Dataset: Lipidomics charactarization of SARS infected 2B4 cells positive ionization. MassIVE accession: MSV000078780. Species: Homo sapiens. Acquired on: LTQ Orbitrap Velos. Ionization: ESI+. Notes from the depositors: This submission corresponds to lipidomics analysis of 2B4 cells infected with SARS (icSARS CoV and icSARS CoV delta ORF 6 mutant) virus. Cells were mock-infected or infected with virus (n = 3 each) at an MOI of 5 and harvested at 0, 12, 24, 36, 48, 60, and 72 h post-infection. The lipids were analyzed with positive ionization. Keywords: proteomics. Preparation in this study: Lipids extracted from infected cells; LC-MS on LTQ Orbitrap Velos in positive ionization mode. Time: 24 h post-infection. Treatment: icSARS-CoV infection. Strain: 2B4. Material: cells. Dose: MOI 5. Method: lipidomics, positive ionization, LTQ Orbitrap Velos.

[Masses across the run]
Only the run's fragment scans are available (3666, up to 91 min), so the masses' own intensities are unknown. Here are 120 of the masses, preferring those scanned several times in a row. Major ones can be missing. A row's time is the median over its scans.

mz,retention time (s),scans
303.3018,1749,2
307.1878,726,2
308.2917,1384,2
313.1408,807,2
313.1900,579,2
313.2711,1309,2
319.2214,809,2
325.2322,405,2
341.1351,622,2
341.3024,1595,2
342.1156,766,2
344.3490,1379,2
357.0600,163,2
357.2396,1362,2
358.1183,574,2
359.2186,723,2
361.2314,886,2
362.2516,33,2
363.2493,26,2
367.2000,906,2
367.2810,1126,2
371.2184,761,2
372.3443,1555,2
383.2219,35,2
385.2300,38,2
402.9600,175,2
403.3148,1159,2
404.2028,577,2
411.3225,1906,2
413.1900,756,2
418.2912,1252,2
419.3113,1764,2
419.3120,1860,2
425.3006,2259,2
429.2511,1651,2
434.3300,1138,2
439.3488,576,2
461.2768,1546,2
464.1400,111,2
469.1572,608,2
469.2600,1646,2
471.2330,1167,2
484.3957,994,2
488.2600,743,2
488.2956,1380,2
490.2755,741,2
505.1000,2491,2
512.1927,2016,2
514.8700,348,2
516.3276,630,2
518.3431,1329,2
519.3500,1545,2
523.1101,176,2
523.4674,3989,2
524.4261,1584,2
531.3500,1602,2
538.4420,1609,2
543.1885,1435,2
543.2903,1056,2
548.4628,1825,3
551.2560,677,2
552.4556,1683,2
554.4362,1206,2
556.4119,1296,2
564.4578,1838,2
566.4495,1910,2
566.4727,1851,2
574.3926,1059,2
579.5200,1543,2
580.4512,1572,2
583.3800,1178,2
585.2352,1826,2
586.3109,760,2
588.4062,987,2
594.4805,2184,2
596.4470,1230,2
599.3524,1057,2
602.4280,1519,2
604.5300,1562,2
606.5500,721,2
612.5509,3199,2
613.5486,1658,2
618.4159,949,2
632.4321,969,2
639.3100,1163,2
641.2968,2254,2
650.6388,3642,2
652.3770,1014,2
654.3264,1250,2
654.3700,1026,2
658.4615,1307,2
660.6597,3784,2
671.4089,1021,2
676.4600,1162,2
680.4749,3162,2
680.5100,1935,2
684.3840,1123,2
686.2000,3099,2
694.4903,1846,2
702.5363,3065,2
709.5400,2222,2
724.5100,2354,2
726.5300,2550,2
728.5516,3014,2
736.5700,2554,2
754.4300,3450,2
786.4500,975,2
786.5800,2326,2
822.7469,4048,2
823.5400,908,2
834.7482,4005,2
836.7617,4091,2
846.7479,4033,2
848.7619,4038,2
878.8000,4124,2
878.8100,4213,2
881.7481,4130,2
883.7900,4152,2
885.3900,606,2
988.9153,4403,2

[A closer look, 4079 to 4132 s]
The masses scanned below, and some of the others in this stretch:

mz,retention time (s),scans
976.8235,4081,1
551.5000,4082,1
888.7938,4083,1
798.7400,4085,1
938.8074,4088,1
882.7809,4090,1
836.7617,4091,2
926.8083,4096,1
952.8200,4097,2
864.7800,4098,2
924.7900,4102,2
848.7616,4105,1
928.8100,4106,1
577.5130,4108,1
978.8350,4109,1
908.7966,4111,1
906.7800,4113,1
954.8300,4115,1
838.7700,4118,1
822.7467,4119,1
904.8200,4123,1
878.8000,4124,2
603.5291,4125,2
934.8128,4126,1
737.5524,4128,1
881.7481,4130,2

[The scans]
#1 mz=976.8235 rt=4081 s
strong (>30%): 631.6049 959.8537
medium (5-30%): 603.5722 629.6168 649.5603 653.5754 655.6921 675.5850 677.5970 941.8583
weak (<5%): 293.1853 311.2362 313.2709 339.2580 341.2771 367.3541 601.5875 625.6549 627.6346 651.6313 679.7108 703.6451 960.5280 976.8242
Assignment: Best ion formula, uncertain: C63H110NO6+.

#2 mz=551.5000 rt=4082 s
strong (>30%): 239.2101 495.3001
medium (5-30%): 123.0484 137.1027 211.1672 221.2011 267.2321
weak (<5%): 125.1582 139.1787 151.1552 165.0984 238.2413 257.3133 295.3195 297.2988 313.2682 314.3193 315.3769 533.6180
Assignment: Best ion formula, uncertain: C35H67O4+. A better scan would help confirm this.

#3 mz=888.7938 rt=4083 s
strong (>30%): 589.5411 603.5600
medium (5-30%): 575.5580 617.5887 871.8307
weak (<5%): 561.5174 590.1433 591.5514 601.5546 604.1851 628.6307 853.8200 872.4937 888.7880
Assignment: Best ion formula, uncertain: C56H106NO6+.

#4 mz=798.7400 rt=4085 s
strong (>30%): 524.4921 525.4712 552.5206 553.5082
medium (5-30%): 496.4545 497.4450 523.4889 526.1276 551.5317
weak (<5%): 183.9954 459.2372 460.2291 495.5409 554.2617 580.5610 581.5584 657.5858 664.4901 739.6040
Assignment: Best ion formula, uncertain: C49H98NO6+. The selected precursor is its M+2 isotope peak.

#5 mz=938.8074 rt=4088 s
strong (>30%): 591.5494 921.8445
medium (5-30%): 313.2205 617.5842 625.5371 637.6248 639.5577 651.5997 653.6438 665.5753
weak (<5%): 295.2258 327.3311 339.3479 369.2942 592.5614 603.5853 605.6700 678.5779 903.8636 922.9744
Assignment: Best ion formula, uncertain: C60H108NO6+. Much of the strong signal is not assigned to this ion.

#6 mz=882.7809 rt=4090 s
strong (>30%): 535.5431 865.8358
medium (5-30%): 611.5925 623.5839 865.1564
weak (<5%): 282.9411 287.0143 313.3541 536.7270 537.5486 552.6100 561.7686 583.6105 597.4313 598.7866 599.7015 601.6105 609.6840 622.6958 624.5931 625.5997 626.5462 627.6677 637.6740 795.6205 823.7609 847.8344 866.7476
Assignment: Best ion formula, uncertain: C57H104NO5+. A better scan would help confirm this. Much of the strong signal is not assigned to this ion.

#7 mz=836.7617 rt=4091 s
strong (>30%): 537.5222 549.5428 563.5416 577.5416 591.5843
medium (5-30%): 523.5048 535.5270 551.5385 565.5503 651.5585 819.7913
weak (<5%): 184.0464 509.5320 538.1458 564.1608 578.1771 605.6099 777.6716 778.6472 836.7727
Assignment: Best ion formula, uncertain: C52H102NO6+. A better scan would help confirm this.

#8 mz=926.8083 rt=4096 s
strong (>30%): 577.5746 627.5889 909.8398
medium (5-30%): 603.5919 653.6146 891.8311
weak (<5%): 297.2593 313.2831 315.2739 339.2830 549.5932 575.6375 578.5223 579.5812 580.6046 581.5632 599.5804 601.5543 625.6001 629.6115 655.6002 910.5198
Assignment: Best ion formula, uncertain: C59H108NO6+. Much of the strong signal is not assigned to this ion.

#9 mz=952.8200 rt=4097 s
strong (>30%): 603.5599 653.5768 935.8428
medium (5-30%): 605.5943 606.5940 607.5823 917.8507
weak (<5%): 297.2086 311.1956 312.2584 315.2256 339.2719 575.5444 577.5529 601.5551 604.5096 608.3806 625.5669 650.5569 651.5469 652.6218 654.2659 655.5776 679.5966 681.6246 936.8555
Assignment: Composition C61H110NO6+; not identified further. A better scan would help confirm this.

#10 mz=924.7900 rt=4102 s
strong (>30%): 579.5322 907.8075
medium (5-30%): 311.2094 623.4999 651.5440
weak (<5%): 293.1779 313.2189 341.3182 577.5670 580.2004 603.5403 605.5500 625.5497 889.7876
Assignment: Composition C59H106NO6+; not identified further. Class: Glycerolipids. A better scan would help confirm this.
Peak formulas, by exact mass:
- 577.5670 C42H73+
- 623.4999 C41H67O4+

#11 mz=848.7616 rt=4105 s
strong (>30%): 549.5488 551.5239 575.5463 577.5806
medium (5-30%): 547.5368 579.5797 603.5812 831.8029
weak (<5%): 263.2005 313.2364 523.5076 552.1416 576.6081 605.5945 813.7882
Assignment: Composition C53H102NO6+; not identified further. A better scan would help confirm this.

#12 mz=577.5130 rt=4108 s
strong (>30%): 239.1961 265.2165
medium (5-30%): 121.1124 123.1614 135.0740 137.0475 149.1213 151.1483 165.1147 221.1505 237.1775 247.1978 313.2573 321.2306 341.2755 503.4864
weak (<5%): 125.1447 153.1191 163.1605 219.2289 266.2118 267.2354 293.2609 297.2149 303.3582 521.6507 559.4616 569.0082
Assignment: Best ion formula, uncertain: C37H69O4+. A better scan would help confirm this.

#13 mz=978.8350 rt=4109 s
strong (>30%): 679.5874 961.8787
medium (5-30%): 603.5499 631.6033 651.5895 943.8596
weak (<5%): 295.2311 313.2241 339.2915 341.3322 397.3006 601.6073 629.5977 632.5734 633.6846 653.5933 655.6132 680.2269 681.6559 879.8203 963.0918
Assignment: Best ion formula, uncertain: C63H112NO6+. A better scan would help confirm this. Much of the strong signal is not assigned to this ion.

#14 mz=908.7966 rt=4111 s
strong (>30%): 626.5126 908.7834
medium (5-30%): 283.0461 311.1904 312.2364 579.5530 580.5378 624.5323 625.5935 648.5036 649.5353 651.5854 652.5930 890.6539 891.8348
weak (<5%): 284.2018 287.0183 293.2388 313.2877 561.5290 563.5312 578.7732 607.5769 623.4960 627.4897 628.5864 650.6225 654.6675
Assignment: Best ion formula, uncertain: C59H106NO5+. A better scan would help confirm this.

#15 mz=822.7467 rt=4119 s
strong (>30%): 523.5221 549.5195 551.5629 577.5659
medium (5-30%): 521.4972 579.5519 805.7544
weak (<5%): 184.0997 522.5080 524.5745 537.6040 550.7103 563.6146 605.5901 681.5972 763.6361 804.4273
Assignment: Best ion formula, uncertain: C51H100NO6+.

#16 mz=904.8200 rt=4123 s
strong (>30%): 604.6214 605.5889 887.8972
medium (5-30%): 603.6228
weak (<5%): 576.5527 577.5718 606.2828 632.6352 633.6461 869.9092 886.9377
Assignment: Best ion formula, uncertain: C57H108NO6+. The selected precursor is its M+2 isotope peak.

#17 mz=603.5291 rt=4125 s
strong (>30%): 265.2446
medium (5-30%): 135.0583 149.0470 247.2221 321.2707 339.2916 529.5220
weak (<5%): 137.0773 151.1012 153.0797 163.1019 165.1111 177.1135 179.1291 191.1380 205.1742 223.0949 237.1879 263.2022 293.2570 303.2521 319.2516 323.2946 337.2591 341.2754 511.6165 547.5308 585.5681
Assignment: Best ion formula, uncertain: C39H71O4+.

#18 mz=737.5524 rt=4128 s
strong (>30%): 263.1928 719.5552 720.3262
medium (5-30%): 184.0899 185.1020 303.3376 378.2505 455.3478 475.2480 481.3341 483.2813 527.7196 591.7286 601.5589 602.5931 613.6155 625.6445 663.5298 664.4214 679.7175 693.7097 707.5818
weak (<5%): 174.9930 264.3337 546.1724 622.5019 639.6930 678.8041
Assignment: Best ion formula, uncertain: C42H78N2O6P+. A better scan would help confirm this.

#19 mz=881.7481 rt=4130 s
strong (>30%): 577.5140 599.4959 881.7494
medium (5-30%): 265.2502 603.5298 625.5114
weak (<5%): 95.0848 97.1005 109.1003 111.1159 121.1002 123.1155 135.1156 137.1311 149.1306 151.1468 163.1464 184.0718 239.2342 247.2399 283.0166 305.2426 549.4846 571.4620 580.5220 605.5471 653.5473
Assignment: C55H102NaO6+; most likely C55H102O6 as [M+Na]+. No structure assigned.
Peak formulas, by exact mass:
- 95.0848 C7H11+
- 97.1005 C7H13+
- 109.1003 C8H13+
- 111.1159 C8H15+
- 121.1002 C9H13+
- 123.1155 C9H15+
- 135.1156 C10H15+
- 239.2342 C16H31O+
- 265.2502 C18H33O+
- 625.5114 C39H70NaO4+
- 881.7494 C55H102NaO6+ (precursor)

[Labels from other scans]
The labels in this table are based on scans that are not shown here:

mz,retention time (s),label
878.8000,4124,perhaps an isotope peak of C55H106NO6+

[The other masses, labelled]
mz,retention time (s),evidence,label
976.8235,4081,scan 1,tentatively C63H110NO6+
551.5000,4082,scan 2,tentatively C35H67O4+
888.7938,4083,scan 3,tentatively C56H106NO6+
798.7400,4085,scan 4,perhaps an isotope peak of C49H98NO6+
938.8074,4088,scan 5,tentatively C60H108NO6+ (the spectrum may be mixed)
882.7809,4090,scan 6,tentatively C57H104NO5+ (the spectrum may be mixed)
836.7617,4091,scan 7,tentatively C52H102NO6+
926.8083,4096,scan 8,tentatively C59H108NO6+ (the spectrum may be mixed)
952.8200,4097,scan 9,probably C61H110NO6+
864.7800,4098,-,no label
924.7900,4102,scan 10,probably C59H106NO6+
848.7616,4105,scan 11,probably C53H102NO6+
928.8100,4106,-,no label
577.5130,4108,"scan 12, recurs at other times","tentatively C37H69O4+ (perhaps background, or a peak's tail)"
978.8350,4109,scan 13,tentatively C63H112NO6+ (the spectrum may be mixed)
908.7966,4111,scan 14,tentatively C59H106NO5+
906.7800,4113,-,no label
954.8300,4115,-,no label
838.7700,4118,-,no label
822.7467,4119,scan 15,tentatively C51H100NO6+
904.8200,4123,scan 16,perhaps an isotope peak of C57H108NO6+
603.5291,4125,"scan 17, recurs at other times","tentatively C39H71O4+ (perhaps background, or a peak's tail)"
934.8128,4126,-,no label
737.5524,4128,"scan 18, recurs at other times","tentatively C42H78N2O6P+ (perhaps background, or a peak's tail)"
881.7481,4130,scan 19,probably C55H102O6 [M+Na]+